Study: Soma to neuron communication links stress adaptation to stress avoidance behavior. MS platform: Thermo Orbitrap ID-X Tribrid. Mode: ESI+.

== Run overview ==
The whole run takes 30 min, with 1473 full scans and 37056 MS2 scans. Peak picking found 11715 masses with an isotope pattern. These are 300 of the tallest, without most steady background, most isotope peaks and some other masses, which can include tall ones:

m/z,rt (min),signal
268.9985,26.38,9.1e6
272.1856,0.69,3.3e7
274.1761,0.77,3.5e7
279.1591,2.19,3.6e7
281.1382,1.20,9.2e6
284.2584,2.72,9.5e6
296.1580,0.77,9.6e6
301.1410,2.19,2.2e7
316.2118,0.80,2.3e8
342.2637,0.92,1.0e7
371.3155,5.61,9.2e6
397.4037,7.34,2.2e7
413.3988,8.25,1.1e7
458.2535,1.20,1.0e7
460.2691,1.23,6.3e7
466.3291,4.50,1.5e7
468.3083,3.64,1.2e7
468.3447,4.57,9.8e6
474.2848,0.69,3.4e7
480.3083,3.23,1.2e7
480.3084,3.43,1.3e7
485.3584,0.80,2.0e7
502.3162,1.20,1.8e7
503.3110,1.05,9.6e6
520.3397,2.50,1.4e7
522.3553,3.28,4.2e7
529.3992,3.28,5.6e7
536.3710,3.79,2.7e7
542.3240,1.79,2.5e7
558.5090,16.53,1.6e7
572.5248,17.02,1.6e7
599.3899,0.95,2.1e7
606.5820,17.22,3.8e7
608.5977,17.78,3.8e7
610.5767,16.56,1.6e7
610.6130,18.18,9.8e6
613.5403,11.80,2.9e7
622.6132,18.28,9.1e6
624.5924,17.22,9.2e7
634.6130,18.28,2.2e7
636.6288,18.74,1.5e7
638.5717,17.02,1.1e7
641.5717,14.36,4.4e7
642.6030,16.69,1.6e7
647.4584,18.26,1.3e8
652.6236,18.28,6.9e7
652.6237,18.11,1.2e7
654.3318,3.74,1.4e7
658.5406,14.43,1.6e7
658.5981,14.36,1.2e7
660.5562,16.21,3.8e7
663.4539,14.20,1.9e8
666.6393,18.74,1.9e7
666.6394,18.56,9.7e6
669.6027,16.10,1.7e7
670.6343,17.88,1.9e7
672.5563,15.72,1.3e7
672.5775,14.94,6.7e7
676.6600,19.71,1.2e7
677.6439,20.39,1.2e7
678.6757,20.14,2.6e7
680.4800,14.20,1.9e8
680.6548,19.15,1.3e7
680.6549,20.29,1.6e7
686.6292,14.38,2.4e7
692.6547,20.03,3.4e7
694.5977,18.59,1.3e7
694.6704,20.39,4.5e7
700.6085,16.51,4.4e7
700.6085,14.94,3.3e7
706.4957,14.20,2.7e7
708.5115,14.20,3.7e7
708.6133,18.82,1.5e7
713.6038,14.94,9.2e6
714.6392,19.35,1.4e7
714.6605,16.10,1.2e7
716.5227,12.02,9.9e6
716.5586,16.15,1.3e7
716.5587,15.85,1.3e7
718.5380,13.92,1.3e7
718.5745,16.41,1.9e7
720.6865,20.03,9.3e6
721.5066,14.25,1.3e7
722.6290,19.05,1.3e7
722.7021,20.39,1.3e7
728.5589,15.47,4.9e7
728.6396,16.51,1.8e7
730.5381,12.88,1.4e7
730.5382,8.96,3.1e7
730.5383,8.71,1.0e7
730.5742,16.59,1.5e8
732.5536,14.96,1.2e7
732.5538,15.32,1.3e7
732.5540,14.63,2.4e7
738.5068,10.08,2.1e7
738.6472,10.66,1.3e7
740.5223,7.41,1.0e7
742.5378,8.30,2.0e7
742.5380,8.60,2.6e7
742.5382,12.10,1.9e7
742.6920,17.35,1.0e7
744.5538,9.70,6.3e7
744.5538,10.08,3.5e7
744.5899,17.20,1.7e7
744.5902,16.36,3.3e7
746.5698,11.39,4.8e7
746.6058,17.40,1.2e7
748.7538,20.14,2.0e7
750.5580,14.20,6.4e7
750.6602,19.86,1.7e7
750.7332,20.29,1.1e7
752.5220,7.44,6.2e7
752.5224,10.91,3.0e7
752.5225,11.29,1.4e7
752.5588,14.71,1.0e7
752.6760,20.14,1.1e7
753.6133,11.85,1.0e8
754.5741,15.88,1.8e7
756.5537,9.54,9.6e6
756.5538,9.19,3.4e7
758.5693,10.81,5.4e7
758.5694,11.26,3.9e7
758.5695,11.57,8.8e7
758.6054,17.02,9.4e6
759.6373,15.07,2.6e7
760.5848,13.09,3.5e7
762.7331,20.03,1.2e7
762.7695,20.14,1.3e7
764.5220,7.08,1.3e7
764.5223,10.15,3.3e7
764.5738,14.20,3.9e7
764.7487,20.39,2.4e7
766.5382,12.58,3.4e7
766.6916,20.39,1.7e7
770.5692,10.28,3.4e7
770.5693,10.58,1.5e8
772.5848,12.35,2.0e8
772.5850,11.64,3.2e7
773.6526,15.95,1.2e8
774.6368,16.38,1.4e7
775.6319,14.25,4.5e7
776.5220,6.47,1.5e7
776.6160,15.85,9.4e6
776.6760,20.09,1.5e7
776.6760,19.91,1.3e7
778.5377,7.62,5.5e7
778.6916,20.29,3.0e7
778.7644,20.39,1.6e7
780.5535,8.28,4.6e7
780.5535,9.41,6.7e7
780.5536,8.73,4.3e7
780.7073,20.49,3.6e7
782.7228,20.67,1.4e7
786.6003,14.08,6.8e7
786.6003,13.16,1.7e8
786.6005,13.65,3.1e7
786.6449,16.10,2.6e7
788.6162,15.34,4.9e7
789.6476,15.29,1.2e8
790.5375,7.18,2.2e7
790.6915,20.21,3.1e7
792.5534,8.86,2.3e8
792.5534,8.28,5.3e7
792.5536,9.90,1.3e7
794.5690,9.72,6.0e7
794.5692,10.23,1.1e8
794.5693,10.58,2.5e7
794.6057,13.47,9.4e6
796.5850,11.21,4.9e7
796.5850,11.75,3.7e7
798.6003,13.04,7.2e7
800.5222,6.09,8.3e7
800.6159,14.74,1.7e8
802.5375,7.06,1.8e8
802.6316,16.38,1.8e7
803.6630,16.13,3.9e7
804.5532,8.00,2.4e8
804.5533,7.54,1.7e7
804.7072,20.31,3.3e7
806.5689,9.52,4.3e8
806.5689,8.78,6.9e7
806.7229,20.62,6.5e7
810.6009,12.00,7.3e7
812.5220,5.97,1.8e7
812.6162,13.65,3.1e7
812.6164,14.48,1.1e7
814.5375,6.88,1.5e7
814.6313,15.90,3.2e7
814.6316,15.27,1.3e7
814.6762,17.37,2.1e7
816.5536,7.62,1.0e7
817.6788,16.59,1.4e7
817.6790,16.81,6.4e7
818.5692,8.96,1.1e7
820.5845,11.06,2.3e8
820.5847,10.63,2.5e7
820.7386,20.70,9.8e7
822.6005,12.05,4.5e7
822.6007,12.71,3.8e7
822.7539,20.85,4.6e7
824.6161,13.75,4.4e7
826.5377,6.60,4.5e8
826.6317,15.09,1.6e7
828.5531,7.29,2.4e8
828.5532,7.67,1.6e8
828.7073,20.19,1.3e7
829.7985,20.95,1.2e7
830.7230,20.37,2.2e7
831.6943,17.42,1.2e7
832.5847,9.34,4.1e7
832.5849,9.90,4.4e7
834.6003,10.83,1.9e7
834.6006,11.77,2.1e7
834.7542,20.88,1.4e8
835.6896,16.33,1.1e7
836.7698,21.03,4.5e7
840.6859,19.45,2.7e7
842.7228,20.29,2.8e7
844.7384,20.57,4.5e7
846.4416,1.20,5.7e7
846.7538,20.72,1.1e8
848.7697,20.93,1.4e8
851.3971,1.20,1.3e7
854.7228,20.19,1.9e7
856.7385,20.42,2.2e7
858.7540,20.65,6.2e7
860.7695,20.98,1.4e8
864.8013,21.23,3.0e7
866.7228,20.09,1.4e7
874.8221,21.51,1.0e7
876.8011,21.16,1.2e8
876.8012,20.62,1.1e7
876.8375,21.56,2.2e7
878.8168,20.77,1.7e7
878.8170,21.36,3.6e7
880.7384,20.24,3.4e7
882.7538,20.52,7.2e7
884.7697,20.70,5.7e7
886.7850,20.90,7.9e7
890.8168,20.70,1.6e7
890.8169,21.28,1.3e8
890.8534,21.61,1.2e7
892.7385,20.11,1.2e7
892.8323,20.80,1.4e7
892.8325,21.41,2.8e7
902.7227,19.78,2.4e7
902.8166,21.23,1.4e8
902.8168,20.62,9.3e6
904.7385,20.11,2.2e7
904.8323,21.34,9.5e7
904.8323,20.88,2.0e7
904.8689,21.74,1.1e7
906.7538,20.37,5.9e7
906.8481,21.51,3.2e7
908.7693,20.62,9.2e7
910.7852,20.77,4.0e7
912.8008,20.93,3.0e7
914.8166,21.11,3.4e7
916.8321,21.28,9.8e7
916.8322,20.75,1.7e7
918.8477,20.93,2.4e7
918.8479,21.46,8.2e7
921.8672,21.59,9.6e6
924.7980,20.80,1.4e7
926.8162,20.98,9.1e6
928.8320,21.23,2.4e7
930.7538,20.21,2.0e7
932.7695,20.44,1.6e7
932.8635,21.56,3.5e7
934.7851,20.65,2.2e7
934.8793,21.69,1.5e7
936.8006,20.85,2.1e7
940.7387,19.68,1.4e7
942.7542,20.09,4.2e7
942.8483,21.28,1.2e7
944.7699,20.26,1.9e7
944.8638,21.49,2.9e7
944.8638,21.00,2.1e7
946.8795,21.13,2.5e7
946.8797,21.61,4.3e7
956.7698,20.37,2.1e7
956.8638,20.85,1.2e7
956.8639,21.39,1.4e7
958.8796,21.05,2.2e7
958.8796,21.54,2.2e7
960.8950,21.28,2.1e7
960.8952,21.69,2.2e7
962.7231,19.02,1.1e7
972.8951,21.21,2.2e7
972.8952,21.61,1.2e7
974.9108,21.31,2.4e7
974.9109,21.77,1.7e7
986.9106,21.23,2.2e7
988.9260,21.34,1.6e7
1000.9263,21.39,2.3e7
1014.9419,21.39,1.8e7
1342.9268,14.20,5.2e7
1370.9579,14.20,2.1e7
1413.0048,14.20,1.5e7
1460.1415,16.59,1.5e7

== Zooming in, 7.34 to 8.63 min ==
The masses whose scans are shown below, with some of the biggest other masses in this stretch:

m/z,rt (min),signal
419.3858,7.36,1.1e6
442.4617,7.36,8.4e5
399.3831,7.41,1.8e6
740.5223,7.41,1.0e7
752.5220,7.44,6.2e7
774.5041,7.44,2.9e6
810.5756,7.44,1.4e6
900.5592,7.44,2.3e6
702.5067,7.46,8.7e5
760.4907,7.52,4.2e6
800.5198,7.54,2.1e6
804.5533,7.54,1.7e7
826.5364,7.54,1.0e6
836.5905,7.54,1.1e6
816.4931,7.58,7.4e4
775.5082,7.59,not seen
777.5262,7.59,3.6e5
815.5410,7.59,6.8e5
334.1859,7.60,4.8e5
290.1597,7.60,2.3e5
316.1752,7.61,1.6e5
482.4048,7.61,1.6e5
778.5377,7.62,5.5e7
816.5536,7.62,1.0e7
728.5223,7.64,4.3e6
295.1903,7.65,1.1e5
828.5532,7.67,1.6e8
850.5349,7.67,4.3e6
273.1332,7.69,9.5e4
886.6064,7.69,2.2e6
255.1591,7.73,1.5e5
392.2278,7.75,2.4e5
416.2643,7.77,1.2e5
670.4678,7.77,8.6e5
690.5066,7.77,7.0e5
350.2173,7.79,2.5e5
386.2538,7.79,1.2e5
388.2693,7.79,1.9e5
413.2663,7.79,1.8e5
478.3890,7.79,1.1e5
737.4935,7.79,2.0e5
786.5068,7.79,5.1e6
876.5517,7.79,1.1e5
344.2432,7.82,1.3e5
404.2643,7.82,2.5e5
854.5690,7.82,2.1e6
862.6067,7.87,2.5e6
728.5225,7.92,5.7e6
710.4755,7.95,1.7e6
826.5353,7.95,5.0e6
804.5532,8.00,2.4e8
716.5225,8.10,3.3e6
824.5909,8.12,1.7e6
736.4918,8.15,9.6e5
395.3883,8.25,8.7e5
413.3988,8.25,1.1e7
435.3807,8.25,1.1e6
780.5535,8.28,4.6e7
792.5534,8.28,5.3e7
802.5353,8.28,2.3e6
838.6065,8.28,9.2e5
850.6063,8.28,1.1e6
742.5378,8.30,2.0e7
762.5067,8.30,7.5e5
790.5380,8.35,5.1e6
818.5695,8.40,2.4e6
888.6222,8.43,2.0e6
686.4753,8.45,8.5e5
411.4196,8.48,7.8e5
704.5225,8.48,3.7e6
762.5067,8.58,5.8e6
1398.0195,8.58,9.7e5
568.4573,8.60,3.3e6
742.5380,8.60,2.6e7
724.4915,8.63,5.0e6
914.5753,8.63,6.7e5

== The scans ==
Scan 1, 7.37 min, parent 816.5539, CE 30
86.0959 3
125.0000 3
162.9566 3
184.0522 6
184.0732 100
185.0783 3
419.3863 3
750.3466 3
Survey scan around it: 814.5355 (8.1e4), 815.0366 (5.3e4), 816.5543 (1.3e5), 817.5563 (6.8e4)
Composition C47H79NO8P+; not identified further. (p = 0.96). Class: Glycerophospholipids. This scan alone may not settle the call.
Assigned peaks: m/z 184.0732 C5H15NO4P+

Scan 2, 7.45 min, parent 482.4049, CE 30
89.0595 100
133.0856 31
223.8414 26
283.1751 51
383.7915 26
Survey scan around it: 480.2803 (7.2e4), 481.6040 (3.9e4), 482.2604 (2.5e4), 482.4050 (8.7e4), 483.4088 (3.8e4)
C25H56NO7+; most likely C25H52O7 as [M+NH4]+. No structure assigned. (p = 0.87). Class: Organooxygen compounds. This scan alone may not settle the call.
Assigned peaks: m/z 283.1751 C12H27O7+ (C13H29N lost)
Candidates for C25H52O7 [M+NH4]+, with the chance of each: CCCCCCCCCCCCCOCCOCCOCCOCCOCCOCCO (0.25) | CCCCCCCCCCCC(C)OCCOCCOCCOCCOCCOCCO (in silico) (0.05) | not listed (0.70)

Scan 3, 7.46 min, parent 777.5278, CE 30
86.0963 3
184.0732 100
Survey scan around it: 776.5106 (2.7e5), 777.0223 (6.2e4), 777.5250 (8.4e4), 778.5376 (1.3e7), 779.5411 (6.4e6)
A weak lead: PC 36:7, C44H74NO8P, [M+H]+. What was isolated is the M+1 isotope of that ion. (p = 0.69) The spectrum may be mixed.

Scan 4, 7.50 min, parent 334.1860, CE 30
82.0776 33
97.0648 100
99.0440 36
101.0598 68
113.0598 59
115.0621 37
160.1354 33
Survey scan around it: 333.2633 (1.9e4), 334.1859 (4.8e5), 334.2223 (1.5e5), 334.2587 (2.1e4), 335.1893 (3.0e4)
Tentative composition C15H28NO7+. This scan alone may not settle the call. (p = 0.87).
Assigned peaks: m/z 113.0598 C6H9O2+ | m/z 101.0598 C5H9O2+ | m/z 99.0440 C5H7O2+ | m/z 97.0648 C6H9O+

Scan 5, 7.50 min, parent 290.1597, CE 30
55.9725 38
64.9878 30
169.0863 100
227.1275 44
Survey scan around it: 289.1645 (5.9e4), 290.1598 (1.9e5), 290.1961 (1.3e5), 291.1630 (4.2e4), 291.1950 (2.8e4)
Composition C13H24NO6+; not identified further. This scan alone may not settle the call. (p = 0.96).
Assigned peaks: m/z 227.1275 C12H19O4+ (CH5NO2 lost) | m/z 169.0863 C9H13O3+ (C4H11NO3 lost)

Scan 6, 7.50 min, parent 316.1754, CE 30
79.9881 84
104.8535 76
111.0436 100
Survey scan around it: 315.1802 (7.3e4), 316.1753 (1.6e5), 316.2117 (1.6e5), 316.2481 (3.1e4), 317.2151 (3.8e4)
Tentative composition C15H26NO6+. This scan alone may not settle the call. The spectrum may be mixed.

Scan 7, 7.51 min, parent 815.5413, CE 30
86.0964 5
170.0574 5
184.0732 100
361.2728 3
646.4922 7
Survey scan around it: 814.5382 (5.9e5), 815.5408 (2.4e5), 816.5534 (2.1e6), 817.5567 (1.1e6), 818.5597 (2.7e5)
Probably PE 42:9, C47H76NO8P, as [M+H]+. What was isolated is the M+1 isotope of that ion. (p = 0.86)

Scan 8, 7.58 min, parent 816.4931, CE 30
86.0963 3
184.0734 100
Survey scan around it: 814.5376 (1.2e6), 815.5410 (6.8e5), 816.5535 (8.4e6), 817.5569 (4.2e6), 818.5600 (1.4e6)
Probably PC 36:6, C44H76NO8P, as [M+K]+. This ion alone may not settle the call. (p = 0.78) The spectrum may be mixed.

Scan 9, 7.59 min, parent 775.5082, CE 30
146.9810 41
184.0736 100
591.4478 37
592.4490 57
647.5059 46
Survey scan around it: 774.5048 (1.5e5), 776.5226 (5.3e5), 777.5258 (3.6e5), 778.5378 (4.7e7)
Tentative composition C42H74NNaO8P+. What was isolated is the M+1 isotope of that ion. (p = 0.66)

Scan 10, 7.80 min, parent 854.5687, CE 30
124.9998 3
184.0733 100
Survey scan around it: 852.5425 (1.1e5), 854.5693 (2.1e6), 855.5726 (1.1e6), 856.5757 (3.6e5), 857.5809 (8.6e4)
[M+H]+ of PC 42:10, C50H80NO8P. (p = 0.96).
Assigned peaks: m/z 184.0733 C5H15NO4P+

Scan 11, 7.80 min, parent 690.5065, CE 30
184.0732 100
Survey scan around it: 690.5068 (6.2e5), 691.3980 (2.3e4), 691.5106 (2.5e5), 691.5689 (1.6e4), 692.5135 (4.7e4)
Composition C37H73NO8P+; not identified further. (p = 0.99). Class: Glycerophospholipids.
Assigned peaks: m/z 184.0732 C5H15NO4P+

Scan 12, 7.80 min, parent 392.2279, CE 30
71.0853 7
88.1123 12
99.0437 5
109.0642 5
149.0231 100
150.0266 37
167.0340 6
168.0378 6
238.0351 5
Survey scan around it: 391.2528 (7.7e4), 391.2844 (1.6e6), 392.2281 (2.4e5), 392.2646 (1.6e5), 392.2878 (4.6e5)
[M+NH4]+ of C18H30O8; a weak lead is CCC=CCC1C(CC(=O)O)CCC1OC1OC(CO)C(O)C(O)C1O or something close to it. The call may need more than this one scan. (p = 0.51) The spectrum may be mixed.
Assigned peaks: m/z 167.0340 C8H7O4+ | m/z 149.0231 C8H5O3+ | m/z 109.0642 C7H9O+ | m/z 99.0437 C5H7O2+ | m/z 71.0853 C5H11+
Candidates for C18H30O8 [M+NH4]+, with the chance of each: CCC=CCC1C(CC(=O)O)CCC1OC1OC(CO)C(O)C(O)C1O (0.27) | CCC=CCC1CCC(OC2OC(CO)C(O)C(O)C2O)C1CC(=O)O (0.04) | not listed (0.69)

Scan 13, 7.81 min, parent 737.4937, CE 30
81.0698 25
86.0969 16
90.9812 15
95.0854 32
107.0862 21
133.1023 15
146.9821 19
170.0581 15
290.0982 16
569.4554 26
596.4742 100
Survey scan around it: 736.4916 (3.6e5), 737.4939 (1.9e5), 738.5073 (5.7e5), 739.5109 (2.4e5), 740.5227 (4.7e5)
Composition C41H71NO8P+; not identified further. (p = 0.92) Class: Glycerophospholipids. What was isolated is the M+1 isotope of that ion.

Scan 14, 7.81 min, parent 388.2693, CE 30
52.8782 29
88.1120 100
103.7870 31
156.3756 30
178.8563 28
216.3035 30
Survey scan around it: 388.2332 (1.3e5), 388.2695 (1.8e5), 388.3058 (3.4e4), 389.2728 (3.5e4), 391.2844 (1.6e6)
Tentative composition C20H38NO6+. This scan alone may not settle the call. Much of the strong signal is not assigned to this ion.

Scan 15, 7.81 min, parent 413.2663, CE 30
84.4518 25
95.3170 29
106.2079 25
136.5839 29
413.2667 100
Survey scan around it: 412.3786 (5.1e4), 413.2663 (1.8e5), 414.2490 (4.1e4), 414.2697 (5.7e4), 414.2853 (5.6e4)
Composition C24H38NaO4+; not identified further. This scan alone may not settle the call. Much of the strong signal is not assigned to this ion.

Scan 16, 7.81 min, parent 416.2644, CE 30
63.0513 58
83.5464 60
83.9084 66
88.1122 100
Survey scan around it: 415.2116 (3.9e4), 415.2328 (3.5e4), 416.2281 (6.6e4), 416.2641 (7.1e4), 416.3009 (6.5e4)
Tentative composition C21H38NO7+. This ion alone may not settle the call. Much of the strong signal is not assigned to this ion. The spectrum may be mixed.

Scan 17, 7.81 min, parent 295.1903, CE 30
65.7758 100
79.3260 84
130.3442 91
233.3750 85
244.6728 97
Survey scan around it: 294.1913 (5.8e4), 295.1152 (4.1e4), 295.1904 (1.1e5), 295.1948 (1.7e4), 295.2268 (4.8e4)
Composition C17H27O4+; not identified further. This scan alone may not settle the call. Much of the strong signal is not assigned to this ion. The spectrum may be mixed.

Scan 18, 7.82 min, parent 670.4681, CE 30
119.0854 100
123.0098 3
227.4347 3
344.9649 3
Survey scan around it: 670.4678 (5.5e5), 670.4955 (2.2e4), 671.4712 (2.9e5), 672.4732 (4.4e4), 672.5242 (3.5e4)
Tentative composition C40H64NO7+. This scan alone may not settle the call. (p = 0.75).
Assigned peaks: m/z 119.0854 C9H11+

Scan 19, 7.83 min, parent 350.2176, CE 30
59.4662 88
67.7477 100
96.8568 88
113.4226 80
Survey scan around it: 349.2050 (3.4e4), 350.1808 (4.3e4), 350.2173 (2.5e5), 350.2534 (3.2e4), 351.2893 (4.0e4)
Tentative composition C16H32NO7+. This ion alone may not settle the call. Much of the strong signal is not assigned to this ion.

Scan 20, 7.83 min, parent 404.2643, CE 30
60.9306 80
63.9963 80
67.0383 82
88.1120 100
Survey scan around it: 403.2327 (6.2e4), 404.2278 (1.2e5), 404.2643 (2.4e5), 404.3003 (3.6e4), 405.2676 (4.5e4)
Tentative composition C20H38NO7+. This scan alone may not settle the call.

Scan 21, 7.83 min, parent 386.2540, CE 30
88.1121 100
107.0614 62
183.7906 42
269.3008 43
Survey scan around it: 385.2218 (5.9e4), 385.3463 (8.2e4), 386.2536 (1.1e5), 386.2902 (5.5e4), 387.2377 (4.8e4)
Composition C20H36NO6+; not identified further. This scan alone may not settle the call. Much of the strong signal is not assigned to this ion. The spectrum may be mixed.

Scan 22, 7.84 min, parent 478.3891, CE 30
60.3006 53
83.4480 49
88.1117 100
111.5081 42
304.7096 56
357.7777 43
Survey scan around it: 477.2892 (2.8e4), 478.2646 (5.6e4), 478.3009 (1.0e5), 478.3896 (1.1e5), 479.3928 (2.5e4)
Tentative composition C29H52NO4+. Much of the strong signal is not assigned to this ion. The spectrum may be mixed.

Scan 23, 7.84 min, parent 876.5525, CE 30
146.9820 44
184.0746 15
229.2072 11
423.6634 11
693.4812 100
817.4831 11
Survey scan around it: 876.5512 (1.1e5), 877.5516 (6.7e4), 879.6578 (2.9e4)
Appears at about the same time as scan 10, and together they fit one molecule, C50H80NO8P, as [M+H]+ there and [M+Na]+ here. That would make the ion C50H80NNaO8P+.
Assigned peaks: m/z 693.4812 C38H71NaO7P+ (C12H9NO lost) | m/z 184.0746 C12H10NO+ | m/z 146.9820 C2H5NaO4P+

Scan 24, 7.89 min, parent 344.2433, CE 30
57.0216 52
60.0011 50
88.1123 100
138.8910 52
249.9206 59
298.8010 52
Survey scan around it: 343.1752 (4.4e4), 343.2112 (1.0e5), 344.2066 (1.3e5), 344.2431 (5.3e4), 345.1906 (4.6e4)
Tentative composition C18H34NO5+. This scan alone may not settle the call. Much of the strong signal is not assigned to this ion. The spectrum may be mixed.

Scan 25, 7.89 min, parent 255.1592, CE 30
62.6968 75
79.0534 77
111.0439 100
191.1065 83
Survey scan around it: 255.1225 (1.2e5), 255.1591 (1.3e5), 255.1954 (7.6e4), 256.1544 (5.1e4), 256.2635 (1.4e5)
Tentative composition C14H23O4+. (p = 0.85) The spectrum may be mixed.
Assigned peaks: m/z 191.1065 C12H15O2+ | m/z 111.0439 C6H7O2+ (C8H16O2 lost) | m/z 79.0534 C6H7+ (C8H16O4 lost)
Candidates for C14H22O4 [M+H]+, with the chance of each: ethyl 7-(3-hydroxy-5-oxocyclopenten-1-yl)heptanoate, CCOC(=O)CCCCCCC1=CC(O)CC1=O (0.18) | CCOC(=O)C=CC1CCOC2(CCCCC2)O1 (0.05) | not listed (0.77)

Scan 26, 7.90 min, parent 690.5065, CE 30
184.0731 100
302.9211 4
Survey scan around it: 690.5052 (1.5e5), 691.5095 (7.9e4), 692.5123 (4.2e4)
C37H73NO8P+; most likely C37H72NO8P as [M+H]+. No structure assigned. (p = 0.82). Class: Glycerophospholipids. This scan alone may not settle the call.
Assigned peaks: m/z 184.0731 C5H15NO4P+

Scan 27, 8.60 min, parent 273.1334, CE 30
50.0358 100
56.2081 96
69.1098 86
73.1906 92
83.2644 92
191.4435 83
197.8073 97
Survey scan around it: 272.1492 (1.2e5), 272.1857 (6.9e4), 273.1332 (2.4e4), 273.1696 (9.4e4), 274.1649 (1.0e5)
Tentative composition C13H21O6+. This ion alone may not settle the call. Much of the strong signal is not assigned to this ion. The spectrum may be mixed.

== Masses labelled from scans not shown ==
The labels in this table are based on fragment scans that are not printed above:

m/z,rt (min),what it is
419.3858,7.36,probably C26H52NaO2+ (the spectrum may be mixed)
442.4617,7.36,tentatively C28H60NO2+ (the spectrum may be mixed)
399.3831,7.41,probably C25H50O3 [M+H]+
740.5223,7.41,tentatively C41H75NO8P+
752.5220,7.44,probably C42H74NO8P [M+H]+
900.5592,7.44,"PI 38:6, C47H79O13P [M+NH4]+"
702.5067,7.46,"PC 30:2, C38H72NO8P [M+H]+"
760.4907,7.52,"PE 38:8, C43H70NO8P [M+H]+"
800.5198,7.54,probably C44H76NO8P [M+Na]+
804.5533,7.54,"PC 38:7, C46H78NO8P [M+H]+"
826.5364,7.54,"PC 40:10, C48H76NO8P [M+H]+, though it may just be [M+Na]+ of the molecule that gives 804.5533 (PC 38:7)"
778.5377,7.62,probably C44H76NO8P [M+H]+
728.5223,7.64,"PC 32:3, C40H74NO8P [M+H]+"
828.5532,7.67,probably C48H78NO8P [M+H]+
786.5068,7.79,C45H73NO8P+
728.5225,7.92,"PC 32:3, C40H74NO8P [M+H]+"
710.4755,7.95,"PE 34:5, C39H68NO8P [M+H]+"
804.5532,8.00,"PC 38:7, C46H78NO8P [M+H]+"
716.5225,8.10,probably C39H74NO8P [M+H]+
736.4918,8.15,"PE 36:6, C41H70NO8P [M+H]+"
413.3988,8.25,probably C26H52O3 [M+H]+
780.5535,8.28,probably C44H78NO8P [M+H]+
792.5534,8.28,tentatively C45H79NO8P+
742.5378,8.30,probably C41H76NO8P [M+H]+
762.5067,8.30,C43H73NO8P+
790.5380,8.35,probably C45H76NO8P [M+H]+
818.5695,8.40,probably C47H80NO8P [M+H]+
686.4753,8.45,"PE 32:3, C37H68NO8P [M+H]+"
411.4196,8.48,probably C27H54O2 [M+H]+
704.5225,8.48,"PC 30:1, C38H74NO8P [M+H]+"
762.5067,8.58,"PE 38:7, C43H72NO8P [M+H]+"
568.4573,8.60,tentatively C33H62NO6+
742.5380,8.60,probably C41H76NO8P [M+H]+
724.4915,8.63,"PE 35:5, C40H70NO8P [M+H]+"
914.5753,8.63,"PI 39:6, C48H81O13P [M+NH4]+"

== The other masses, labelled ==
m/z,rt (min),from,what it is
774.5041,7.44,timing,probably [M+Na]+ of the molecule that gives 752.5220 (C42H74NO8P)
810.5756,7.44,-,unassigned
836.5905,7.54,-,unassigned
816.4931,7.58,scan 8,"likely PC 36:6, C44H76NO8P [M+K]+ (the spectrum may be mixed)"
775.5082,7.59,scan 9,"perhaps an isotope peak of C42H74NNaO8P+ (not in the survey scan, so doubtful)"
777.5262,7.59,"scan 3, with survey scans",probably an isotope peak of 776.5228
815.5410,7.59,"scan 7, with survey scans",probably an isotope peak of 814.5378
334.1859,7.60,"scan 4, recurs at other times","tentatively C15H28NO7+ (perhaps background, or a peak's tail)"
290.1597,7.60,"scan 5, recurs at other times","probably C13H24NO6+ (perhaps background, or a peak's tail)"
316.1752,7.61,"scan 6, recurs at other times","tentatively C15H26NO6+ (the spectrum may be mixed) (perhaps background, or a peak's tail)"
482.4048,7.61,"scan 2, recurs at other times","probably C25H52O7 [M+NH4]+ (perhaps background, or a peak's tail)"
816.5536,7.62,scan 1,probably C47H79NO8P+
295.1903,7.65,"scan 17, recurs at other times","probably C17H27O4+ (the spectrum may be mixed) (perhaps background, or a peak's tail)"
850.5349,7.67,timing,probably [M+Na]+ of the molecule that gives 828.5532 (C48H78NO8P)
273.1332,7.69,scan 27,tentatively C13H21O6+ (the spectrum may be mixed)
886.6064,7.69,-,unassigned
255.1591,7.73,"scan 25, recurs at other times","tentatively C14H23O4+ (the spectrum may be mixed) (perhaps background, or a peak's tail)"
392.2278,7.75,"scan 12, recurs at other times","tentatively CCC=CCC1C(CC(=O)O)CCC1OC1OC(CO)C(O)C(O)C1O or an isomer, C18H30O8 [M+NH4]+ (the spectrum may be mixed) (perhaps background, or a peak's tail)"
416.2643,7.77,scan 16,tentatively C21H38NO7+ (the spectrum may be mixed)
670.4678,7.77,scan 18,tentatively C40H64NO7+
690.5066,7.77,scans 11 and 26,probably C37H72NO8P [M+H]+
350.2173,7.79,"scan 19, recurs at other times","tentatively C16H32NO7+ (the spectrum may be mixed) (perhaps background, or a peak's tail)"
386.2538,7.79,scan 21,probably C20H36NO6+ (the spectrum may be mixed)
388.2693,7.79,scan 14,tentatively C20H38NO6+ (the spectrum may be mixed)
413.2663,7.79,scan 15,probably C24H38NaO4+ (the spectrum may be mixed)
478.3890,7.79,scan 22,tentatively C29H52NO4+ (the spectrum may be mixed)
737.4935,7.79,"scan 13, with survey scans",probably an isotope peak of 736.4917
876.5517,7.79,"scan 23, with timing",probably [M+Na]+ of the molecule that gives 854.5690 (PC 42:10)
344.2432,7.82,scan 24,tentatively C18H34NO5+ (the spectrum may be mixed)
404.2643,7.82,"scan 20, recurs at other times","tentatively C20H38NO7+ (perhaps background, or a peak's tail)"
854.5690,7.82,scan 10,"PC 42:10, C50H80NO8P [M+H]+"
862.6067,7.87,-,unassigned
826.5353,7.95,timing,probably [M+Na]+ of the molecule that gives 804.5532 (PC 38:7)
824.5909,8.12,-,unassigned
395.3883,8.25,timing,probably [M+H-H2O]+ of the molecule that gives 413.3988 (C26H52O3)
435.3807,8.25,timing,probably [M+Na]+ of the molecule that gives 413.3988 (C26H52O3)
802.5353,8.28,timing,probably [M+Na]+ of the molecule that gives 780.5535 (C44H78NO8P)
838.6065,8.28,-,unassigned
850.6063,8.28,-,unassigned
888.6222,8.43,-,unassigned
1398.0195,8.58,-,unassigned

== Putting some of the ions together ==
- At 7.44 min, 2 masses probably come from one molecule, C42H74NO8P: 752.5220 [M+H]+ and 774.5041 [M+Na]+.
- At 7.67 min, 2 masses probably come from one molecule, C48H78NO8P: 828.5532 [M+H]+ and 850.5349 [M+Na]+.
- At 7.82 min, 2 masses probably come from one molecule, PC 42:10 (C50H80NO8P): 854.5690 [M+H]+ and 876.5517 [M+Na]+.
- At 8.00 min, 2 masses probably come from one molecule, PC 38:7 (C46H78NO8P): 804.5532 [M+H]+ and 826.5353 [M+Na]+.
- At 8.25 min, 3 masses probably come from one molecule, C26H52O3: 413.3988 [M+H]+, 435.3807 [M+Na]+ and 395.3883 [M+H-H2O]+.
- At 8.28 min, 2 masses probably come from one molecule, C44H78NO8P: 780.5535 [M+H]+ and 802.5353 [M+Na]+.